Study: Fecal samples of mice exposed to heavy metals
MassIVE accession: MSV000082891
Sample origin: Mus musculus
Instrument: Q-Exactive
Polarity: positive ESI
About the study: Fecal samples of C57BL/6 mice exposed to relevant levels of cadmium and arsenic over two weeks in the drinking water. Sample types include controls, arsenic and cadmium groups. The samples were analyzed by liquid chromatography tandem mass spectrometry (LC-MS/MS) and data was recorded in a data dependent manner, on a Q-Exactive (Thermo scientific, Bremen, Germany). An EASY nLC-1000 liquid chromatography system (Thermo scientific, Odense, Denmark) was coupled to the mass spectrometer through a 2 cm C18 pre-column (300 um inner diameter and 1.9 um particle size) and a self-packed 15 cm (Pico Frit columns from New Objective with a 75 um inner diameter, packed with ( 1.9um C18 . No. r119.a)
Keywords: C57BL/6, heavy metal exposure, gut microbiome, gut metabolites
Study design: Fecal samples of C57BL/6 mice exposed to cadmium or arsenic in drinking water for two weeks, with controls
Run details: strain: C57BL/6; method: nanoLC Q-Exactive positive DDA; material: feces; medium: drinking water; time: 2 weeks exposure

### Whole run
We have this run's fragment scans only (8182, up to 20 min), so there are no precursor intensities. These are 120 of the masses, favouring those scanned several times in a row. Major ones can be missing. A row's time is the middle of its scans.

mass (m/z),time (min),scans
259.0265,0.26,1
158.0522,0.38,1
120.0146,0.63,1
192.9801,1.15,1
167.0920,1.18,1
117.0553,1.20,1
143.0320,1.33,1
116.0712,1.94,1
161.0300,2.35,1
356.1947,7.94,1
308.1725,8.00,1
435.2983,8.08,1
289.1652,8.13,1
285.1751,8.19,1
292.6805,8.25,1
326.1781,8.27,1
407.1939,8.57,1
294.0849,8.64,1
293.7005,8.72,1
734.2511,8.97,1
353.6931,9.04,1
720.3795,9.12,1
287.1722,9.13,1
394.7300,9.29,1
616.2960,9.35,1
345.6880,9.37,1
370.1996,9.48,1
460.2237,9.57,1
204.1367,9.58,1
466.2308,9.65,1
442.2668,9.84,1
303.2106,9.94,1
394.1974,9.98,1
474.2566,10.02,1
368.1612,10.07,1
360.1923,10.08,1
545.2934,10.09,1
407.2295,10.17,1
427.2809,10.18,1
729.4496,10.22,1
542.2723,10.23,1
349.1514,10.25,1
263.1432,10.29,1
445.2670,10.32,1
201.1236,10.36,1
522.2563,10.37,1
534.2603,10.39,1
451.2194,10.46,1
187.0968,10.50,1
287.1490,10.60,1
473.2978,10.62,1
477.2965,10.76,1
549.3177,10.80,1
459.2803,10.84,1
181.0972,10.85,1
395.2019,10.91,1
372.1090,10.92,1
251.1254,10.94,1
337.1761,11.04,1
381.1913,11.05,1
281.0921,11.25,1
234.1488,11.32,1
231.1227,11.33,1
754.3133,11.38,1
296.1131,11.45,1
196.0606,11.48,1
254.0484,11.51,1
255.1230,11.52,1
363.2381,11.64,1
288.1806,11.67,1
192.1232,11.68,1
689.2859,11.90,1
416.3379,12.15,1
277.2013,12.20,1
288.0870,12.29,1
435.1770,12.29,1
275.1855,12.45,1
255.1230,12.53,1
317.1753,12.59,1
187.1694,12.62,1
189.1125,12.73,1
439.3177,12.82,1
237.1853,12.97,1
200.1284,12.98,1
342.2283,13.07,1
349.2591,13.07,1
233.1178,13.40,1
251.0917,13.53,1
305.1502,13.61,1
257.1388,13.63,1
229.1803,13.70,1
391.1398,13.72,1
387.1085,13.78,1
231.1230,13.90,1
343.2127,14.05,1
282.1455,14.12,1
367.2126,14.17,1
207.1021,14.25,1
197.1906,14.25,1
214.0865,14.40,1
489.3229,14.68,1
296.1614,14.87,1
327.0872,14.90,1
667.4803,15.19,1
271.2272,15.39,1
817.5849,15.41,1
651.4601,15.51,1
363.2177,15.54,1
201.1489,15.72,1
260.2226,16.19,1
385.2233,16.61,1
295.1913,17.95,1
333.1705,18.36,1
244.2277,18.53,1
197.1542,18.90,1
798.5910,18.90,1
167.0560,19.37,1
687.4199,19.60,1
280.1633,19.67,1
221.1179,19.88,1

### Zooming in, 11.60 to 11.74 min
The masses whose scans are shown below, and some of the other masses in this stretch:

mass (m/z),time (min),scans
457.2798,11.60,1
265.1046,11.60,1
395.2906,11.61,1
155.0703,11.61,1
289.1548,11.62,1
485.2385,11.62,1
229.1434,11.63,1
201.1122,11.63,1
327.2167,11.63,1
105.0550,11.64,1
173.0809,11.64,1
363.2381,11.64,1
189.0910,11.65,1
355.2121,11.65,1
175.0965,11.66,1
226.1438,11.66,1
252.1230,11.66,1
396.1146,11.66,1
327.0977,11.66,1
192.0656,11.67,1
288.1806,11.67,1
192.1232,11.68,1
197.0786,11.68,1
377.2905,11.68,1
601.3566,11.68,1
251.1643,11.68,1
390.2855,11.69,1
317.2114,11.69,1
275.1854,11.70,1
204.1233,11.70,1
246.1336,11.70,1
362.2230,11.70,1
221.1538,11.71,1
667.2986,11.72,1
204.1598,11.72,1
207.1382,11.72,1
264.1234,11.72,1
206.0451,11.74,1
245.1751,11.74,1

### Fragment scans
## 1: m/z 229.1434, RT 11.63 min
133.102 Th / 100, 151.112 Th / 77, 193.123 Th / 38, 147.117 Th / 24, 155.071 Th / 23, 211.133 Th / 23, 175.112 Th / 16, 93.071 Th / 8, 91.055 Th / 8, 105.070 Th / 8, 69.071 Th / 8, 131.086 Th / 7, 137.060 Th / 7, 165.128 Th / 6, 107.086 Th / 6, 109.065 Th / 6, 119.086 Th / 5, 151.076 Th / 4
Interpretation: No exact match. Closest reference: 12-hydroxyjasmonic acid, O=C(O)CC1CCC(=O)C1CC=CCCO ([M+H]+ 227.1278), shifted by +2.0157 (+H2). That gives C12H20O4 ([M+H]+). The link is tentative.
Peaks: 211.133 C12H19O3+; 193.123 C12H17O2+; 175.112 C12H15O+; 165.128 C11H17O+; 155.071 C8H11O3+; 151.112 C10H15O+; 151.076 C9H11O2+; 147.117 C11H15+; 133.102 C10H13+; 131.086 C10H11+; 119.086 C9H11+; 109.065 C7H9O+; 107.086 C8H11+; 105.070 C8H9+; 93.071 C7H9+; 91.055 C7H7+

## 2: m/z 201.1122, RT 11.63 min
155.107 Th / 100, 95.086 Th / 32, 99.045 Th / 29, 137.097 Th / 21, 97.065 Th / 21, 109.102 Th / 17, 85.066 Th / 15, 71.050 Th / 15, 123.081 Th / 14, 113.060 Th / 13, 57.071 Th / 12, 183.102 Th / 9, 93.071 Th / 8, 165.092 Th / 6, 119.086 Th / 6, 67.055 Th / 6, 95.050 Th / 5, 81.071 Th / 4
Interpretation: Ion C10H17O4+, likely [M+H]+ of C10H16O4; structure open. Confidence 0.81.
Peaks: 183.102 C10H15O3+; 165.092 C10H13O2+; 155.107 C9H15O2+; 137.097 C9H13O+; 123.081 C8H11O+; 119.086 C9H11+; 113.060 C6H9O2+; 109.102 C8H13+; 99.045 C5H7O2+; 97.065 C6H9O+; 95.086 C7H11+; 95.050 C6H7O+; 93.071 C7H9+; 85.066 C5H9O+; 81.071 C6H9+; 71.050 C4H7O+; 67.055 C5H7+; 57.071 C4H9+

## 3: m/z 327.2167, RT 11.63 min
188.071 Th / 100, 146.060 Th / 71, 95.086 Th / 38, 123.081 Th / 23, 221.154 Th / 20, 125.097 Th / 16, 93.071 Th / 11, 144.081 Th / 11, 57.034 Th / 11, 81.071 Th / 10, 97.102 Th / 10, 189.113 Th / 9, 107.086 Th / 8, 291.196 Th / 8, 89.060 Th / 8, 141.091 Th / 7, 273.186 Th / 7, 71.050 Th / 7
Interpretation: The ion is C18H31O5+. A better scan would help confirm this. Some main peaks are unassigned, so the spectrum may be mixed.

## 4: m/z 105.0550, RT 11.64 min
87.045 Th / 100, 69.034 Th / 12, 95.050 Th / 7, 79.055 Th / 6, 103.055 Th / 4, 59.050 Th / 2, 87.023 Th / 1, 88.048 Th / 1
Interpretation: Ion C4H9O3+, likely [M+H]+ of C4H8O3; structure open. Confidence 0.73.
Peaks: 87.045 C4H7O2+; 69.034 C4H5O+

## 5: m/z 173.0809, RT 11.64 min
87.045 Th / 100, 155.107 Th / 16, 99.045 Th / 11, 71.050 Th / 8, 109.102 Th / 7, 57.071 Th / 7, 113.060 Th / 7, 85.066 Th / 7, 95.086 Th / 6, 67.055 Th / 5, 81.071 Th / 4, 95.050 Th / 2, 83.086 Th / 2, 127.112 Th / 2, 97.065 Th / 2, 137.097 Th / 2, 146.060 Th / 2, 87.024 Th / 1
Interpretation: The ion is C8H13O4+. Confidence 0.96.
Peaks: 113.060 C6H9O2+; 99.045 C5H7O2+; 95.086 C7H11+; 87.045 C4H7O2+; 85.066 C5H9O+; 71.050 C4H7O+; 67.055 C5H7+; 57.071 C4H9+

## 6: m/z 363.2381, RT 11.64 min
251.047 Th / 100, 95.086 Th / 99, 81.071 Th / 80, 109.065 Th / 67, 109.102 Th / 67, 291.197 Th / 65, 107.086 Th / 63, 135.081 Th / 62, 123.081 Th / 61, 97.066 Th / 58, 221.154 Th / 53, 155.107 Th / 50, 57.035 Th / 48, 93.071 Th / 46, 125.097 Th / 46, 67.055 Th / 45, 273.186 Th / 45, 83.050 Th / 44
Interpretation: Ion C18H35O7+, likely [M+H]+ of C18H34O7; structure open. A better scan would help confirm this. Confidence 0.76.
Peaks: 291.197 C18H27O3+; 273.186 C18H25O2+; 155.107 C9H15O2+; 135.081 C9H11O+; 125.097 C8H13O+; 123.081 C8H11O+; 109.102 C8H13+; 109.065 C7H9O+; 107.086 C8H11+; 97.066 C6H9O+; 95.086 C7H11+; 93.071 C7H9+; 83.050 C5H7O+; 81.071 C6H9+; 67.055 C5H7+; 57.035 C3H5O+

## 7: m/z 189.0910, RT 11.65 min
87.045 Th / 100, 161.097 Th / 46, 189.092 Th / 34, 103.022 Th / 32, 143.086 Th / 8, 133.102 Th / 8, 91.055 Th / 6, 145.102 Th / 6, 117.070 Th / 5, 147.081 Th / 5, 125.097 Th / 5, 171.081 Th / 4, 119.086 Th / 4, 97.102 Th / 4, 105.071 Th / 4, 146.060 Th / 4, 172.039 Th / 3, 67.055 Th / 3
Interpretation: Ion formula probably C12H13O2+. Confidence 0.83.
Peaks: 189.092 precursor; 171.081 C12H11O+; 161.097 C11H13O+; 147.081 C10H11O+; 145.102 C11H13+; 143.086 C11H11+; 133.102 C10H13+; 119.086 C9H11+; 117.070 C9H9+; 91.055 C7H7+; 87.045 C4H7O2+

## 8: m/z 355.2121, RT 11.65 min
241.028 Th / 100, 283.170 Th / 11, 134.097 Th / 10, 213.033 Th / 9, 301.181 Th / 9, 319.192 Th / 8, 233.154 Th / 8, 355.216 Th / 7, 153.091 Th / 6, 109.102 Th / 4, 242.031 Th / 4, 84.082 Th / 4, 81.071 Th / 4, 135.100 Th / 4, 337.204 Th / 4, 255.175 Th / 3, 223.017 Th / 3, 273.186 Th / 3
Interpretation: Ion formula probably C19H31O6+.

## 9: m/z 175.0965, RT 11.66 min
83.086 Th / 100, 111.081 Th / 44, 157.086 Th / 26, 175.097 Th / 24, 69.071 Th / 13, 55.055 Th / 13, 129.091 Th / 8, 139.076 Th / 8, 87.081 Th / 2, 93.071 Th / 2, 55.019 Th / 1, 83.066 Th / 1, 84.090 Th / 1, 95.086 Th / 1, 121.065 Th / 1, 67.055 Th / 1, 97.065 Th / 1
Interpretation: [M+H]+, C8H14O4, O=C(O)CCCCCCC(=O)O, Suberic acid [level 2].
Peaks: 175.097 precursor; 157.086 C8H13O3+; 139.076 C8H11O2+; 129.091 C7H13O2+; 121.065 C8H9O+; 111.081 C7H11O+; 97.065 C6H9O+; 95.086 C7H11+; 93.071 C7H9+; 87.081 C5H11O+; 83.086 C6H11+; 69.071 C5H9+; 67.055 C5H7+; 55.055 C4H7+; 55.019 C3H3O+

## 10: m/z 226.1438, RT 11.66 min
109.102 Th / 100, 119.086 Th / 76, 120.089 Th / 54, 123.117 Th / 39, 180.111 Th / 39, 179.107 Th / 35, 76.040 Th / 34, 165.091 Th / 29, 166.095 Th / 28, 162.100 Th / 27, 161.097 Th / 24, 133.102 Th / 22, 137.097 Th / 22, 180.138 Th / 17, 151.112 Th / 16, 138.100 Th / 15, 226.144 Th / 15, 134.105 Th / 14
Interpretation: Ion C12H20NO3+, likely [M+H]+ of C12H19NO3; structure open. Confidence 0.81.
Peaks: 226.144 precursor; 179.107 C11H15O2+; 165.091 C10H13O2+; 161.097 C11H13O+; 151.112 C10H15O+; 137.097 C9H13O+; 133.102 C10H13+; 123.117 C9H15+; 119.086 C9H11+; 109.102 C8H13+; 76.040 C2H6NO2+

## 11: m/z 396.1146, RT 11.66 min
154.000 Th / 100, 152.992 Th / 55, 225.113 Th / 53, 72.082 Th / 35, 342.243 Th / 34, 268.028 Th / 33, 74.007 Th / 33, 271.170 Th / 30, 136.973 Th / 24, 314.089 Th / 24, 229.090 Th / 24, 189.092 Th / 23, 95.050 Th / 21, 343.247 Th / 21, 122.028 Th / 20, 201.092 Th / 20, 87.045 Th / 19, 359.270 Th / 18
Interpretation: Small ions: 95.050 C6H7O+, 87.045 C4H7O2+, 72.082 C4H10N+.

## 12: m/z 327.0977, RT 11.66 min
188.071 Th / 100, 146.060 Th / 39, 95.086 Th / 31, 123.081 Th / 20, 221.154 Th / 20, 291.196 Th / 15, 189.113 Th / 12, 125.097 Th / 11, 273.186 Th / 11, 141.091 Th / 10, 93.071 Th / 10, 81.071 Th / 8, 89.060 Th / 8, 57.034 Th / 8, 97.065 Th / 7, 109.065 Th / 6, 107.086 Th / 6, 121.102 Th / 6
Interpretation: Small ions: 125.097 C8H13O+, 123.081 C8H11O+, 121.102 C9H13+, 109.065 C7H9O+, 107.086 C8H11+, 97.065 C6H9O+, 95.086 C7H11+, 93.071 C7H9+, 89.060 C4H9O2+, 81.071 C6H9+, 57.034 C3H5O+. Tentative formulas, best first: C17H15N2O5+, score 0.11.

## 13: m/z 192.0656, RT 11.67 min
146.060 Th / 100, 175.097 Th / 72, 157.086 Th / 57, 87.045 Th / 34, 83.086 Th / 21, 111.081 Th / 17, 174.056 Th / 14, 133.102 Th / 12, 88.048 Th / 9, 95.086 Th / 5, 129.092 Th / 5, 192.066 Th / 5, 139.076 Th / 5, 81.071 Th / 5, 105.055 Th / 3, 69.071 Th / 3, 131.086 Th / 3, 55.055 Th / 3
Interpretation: Ion C10H10NO3+, likely [M+H]+ of C10H9NO3; structure open. Some main peaks are unassigned, so the spectrum may be mixed.

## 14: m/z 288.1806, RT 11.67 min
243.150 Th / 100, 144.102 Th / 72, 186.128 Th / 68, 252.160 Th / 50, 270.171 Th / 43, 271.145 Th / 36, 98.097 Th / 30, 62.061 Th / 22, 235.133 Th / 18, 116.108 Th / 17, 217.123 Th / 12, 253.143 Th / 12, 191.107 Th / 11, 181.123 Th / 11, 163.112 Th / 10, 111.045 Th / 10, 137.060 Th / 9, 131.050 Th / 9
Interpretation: Ion C14H26NO5+, likely [M+H]+ of C14H25NO5; structure open. Confidence 0.75.
Peaks: 270.171 C14H24NO4+; 252.160 C14H22NO3+; 217.123 C14H17O2+; 191.107 C12H15O2+; 186.128 C13H16N+; 181.123 C11H17O2+; 163.112 C11H15O+; 144.102 C7H14NO2+; 137.060 C8H9O2+; 131.050 C9H7O+; 116.108 C6H14NO+; 111.045 C6H7O2+; 98.097 C6H12N+; 62.061 C2H8NO+
Ranked candidates for C14H25NO5 [M+H]+: 0.16 O=C(O)CCCCCCCC(=O)CCC(=O)NCCO; 0.84 none of these

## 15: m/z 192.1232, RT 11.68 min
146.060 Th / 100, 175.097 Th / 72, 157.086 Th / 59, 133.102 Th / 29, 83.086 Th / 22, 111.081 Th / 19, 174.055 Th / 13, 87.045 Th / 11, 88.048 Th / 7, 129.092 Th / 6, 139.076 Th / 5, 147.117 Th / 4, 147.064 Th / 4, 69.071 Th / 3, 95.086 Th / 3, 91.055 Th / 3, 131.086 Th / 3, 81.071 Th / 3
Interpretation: Comes out with scan 9, and together they fit one molecule, C8H14O4, as [M+H]+ there and [M+NH4]+ here. So this ion is probably C8H18NO4+.
Peaks: 175.097 C8H15O4+; 157.086 C8H13O3+; 139.076 C8H11O2+; 129.092 C7H13O2+; 111.081 C7H11O+; 87.045 C4H7O2+; 83.086 C6H11+

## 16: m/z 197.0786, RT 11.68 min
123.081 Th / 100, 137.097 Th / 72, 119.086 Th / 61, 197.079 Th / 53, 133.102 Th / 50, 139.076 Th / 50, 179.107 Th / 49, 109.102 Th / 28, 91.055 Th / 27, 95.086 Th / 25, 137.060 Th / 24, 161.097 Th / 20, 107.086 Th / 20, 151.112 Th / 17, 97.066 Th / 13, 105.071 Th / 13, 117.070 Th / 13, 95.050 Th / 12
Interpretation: Appears at about the same time as scan 9, and together they fit one molecule, C8H14O4, as [M+H]+ there and [M+Na]+ here. That would make the ion C8H14NaO4+.
Peaks: 197.079 precursor; 139.076 C8H11O2+; 137.060 C8H9O2+; 123.081 C8H11O+; 105.071 C8H9+; 97.066 C6H9O+; 95.086 C7H11+; 95.050 C6H7O+; 91.055 C7H7+

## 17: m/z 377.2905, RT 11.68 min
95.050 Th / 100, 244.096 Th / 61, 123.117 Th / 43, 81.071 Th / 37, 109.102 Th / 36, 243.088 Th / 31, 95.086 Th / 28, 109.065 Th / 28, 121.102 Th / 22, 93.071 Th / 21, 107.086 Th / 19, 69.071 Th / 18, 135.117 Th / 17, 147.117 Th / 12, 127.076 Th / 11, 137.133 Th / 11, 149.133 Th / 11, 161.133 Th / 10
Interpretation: Small ions: 161.133 C12H17+, 149.133 C11H17+, 147.117 C11H15+, 137.133 C10H17+, 135.117 C10H15+, 127.076 C7H11O2+, 123.117 C9H15+, 121.102 C9H13+, 109.102 C8H13+, 109.065 C7H9O+, 107.086 C8H11+, 95.086 C7H11+, 95.050 C6H7O+, 93.071 C7H9+, 81.071 C6H9+, 69.071 C5H9+.

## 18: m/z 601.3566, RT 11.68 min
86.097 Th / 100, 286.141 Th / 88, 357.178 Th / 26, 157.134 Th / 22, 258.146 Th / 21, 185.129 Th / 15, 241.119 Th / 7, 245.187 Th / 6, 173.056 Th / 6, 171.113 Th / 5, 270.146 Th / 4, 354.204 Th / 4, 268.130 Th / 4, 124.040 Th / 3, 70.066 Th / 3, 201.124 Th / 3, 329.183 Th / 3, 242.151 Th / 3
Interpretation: Ion C27H49N6O9+, likely [M+H]+ of C27H48N6O9; structure open. Confidence 1.00.
Peaks: 357.178 C15H25N4O6+; 354.204 C17H28N3O5+; 286.141 C12H20N3O5+; 270.146 C12H20N3O4+; 258.146 C11H20N3O4+; 245.187 C12H25N2O3+; 241.119 C11H17N2O4+; 185.129 C9H17N2O2+; 173.056 C6H9N2O4+; 171.113 C8H15N2O2+; 157.134 C8H17N2O+; 86.097 C5H12N+

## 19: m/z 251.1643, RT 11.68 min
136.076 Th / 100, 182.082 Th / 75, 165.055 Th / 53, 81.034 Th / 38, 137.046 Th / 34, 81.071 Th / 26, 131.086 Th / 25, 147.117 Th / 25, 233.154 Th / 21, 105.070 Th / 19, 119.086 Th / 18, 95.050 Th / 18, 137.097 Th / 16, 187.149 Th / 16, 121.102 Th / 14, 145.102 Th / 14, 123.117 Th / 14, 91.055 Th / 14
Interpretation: Ion C15H23O3+, likely [M+H]+ of C15H22O3; structure open. A better scan would help confirm this. Confidence 0.77.
Peaks: 233.154 C15H21O2+; 187.149 C14H19+; 165.055 C9H9O3+; 147.117 C11H15+; 145.102 C11H13+; 137.097 C9H13O+; 131.086 C10H11+; 123.117 C9H15+; 121.102 C9H13+; 119.086 C9H11+; 105.070 C8H9+; 95.050 C6H7O+; 91.055 C7H7+; 81.071 C6H9+; 81.034 C5H5O+

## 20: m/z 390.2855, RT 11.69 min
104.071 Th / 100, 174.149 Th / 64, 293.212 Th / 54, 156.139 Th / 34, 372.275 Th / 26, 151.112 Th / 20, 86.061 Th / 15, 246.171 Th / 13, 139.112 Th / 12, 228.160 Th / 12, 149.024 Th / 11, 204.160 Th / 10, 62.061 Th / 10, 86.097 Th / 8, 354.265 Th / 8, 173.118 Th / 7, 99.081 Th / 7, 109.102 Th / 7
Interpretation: Ion formula probably C20H40NO6+. Confidence 0.83.
Peaks: 372.275 C20H38NO5+; 354.265 C20H36NO4+; 293.212 C18H29O3+; 246.171 C12H24NO4+; 228.160 C12H22NO3+; 204.160 C10H22NO3+; 174.149 C9H20NO2+; 173.118 C9H17O3+; 156.139 C9H18NO+; 151.112 C10H15O+; 149.024 C8H5O3+; 139.112 C9H15O+; 109.102 C8H13+; 104.071 C4H10NO2+; 99.081 C6H11O+; 86.097 C5H12N+; 86.061 C4H8NO+; 62.061 C2H8NO+

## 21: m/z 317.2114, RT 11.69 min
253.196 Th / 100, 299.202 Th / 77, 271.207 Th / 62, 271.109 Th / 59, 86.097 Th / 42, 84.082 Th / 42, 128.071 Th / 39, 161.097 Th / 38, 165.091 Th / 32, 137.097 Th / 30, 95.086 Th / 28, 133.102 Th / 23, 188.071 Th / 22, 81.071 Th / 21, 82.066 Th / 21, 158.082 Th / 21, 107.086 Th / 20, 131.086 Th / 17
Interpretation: Losses from the precursor: H2O to 299.202, CH2O2 to 271.207, CH2O2 + H2O to 253.196. Small ions: 133.102 C10H13+, 131.086 C10H11+, 107.086 C8H11+, 95.086 C7H11+, 86.097 C5H12N+, 84.082 C5H10N+, 82.066 C5H8N+, 81.071 C6H9+. Commonly read as 86.097 (leucine or isoleucine immonium), 84.082 (lysine or pipecolate immonium), though other structures fit.

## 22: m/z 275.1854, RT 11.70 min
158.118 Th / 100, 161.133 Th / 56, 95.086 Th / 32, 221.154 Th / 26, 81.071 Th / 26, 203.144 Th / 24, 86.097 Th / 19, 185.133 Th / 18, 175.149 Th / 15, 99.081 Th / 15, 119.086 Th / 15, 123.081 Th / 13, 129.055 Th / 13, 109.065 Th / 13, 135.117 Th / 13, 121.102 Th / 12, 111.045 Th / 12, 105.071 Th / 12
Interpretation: Losses from the precursor: 3 H2O to 221.154. Small ions: 129.055 C6H9O3+, 121.102 C9H13+, 119.086 C9H11+, 105.071 C8H9+, 99.081 C6H11O+, 95.086 C7H11+, 86.097 C5H12N+, 81.071 C6H9+. Commonly read as 86.097 (leucine or isoleucine immonium), though other structures fit.

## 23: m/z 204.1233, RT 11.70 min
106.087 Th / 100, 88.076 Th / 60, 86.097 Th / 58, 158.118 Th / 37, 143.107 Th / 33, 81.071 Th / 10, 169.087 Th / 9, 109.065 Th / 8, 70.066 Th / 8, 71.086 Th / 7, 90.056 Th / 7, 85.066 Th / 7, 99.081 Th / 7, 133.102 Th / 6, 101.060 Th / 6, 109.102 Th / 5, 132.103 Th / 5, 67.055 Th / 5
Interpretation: The ion is C9H18NO4+. Confidence 1.00.
Peaks: 169.087 C9H13O3+; 158.118 C8H16NO2+; 143.107 C8H15O2+; 132.103 C6H14NO2+; 109.102 C8H13+; 109.065 C7H9O+; 106.087 C4H12NO2+; 101.060 C5H9O2+; 99.081 C6H11O+; 90.056 C3H8NO2+; 88.076 C4H10NO+; 86.097 C5H12N+; 85.066 C5H9O+; 81.071 C6H9+; 71.086 C5H11+; 70.066 C4H8N+; 67.055 C5H7+

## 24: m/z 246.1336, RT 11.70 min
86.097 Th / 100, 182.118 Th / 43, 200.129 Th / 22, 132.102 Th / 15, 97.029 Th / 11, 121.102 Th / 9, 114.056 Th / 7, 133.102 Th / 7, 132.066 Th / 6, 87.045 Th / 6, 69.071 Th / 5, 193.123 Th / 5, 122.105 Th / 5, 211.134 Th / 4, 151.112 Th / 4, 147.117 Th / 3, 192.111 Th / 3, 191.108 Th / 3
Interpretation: Ion C11H20NO5+, likely [M+H]+ of C11H19NO5; structure open. Confidence 0.96.
Peaks: 200.129 C10H18NO3+; 182.118 C10H16NO2+; 133.102 C10H13+; 132.102 C6H14NO2+; 132.066 C5H10NO3+; 121.102 C9H13+; 114.056 C5H8NO2+; 97.029 C5H5O2+; 87.045 C4H7O2+; 86.097 C5H12N+; 69.071 C5H9+

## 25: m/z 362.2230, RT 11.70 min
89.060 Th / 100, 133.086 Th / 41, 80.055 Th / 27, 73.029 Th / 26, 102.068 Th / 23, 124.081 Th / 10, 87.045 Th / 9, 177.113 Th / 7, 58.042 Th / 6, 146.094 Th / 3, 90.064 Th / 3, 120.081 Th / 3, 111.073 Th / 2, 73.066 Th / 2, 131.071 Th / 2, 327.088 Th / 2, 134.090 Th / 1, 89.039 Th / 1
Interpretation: Small ions: 89.060 C4H9O2+, 87.045 C4H7O2+, 73.029 C3H5O2+. Commonly read as 89.060 (polyethylene glycol unit), though other structures fit.

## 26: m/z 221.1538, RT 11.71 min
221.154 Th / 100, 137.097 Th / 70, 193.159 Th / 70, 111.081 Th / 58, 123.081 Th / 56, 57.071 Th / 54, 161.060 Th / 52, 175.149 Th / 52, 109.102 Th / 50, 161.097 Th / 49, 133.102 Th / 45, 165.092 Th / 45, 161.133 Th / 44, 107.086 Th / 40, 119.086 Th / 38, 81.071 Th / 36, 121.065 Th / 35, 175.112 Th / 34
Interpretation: The ion at 111.081 would be the monomer if this is a proton-bound dimer. Losses from the precursor: CO to 193.159, CH2O2 to 175.149, C4H8 to 165.092, C2H4O2 to 161.133. Small ions: 161.133 C12H17+, 133.102 C10H13+, 123.081 C8H11O+, 121.065 C8H9O+, 119.086 C9H11+, 111.081 C7H11O+, 109.102 C8H13+, 107.086 C8H11+, 81.071 C6H9+, 57.071 C4H9+.

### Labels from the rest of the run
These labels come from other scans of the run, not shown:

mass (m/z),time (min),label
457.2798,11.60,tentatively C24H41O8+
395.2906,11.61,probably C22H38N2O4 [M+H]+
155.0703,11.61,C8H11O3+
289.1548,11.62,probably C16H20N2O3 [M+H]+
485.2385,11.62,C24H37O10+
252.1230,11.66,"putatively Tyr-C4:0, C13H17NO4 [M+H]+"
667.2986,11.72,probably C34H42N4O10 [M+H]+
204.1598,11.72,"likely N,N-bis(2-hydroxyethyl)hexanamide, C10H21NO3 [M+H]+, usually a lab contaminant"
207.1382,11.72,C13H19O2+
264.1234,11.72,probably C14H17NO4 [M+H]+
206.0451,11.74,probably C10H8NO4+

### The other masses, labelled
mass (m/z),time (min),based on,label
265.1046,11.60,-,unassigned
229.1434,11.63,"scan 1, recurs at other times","probably C12H20O4 [M+H]+ (perhaps background, or a peak's tail)"
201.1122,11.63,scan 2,probably C10H16O4 [M+H]+
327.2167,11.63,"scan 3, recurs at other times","probably C18H31O5+ (the spectrum may be mixed) (perhaps background, or a peak's tail)"
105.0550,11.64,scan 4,probably C4H8O3 [M+H]+
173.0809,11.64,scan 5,C8H13O4+
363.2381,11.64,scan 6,probably C18H34O7 [M+H]+
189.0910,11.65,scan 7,tentatively C12H13O2+
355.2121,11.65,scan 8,tentatively C19H31O6+
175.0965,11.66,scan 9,"putatively Suberic acid, C8H14O4 [M+H]+"
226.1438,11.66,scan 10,probably C12H19NO3 [M+H]+
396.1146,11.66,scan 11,unassigned
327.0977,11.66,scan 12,unassigned
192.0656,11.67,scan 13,probably C10H9NO3 [M+H]+ (the spectrum may be mixed)
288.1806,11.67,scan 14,probably C14H25NO5 [M+H]+
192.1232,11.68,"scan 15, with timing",probably [M+NH4]+ of the molecule that gives 175.0965 (putatively Suberic acid)
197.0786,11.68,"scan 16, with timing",probably [M+Na]+ of the molecule that gives 175.0965 (putatively Suberic acid)
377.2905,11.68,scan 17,unassigned
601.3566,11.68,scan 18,probably C27H48N6O9 [M+H]+
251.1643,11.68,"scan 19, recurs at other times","probably C15H22O3 [M+H]+ (perhaps background, or a peak's tail)"
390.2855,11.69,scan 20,tentatively C20H40NO6+
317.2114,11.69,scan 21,unassigned
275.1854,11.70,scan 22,unassigned
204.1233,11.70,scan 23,C9H18NO4+
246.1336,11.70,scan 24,probably C11H19NO5 [M+H]+
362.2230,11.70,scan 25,unassigned
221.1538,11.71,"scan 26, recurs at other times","unassigned (perhaps background, or a peak's tail)"
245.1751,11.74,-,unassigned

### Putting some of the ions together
- At 11.66 min, 3 masses probably come from one molecule, putatively Suberic acid (C8H14O4): 175.0965 [M+H]+, 197.0786 [M+Na]+ and 192.1232 [M+NH4]+.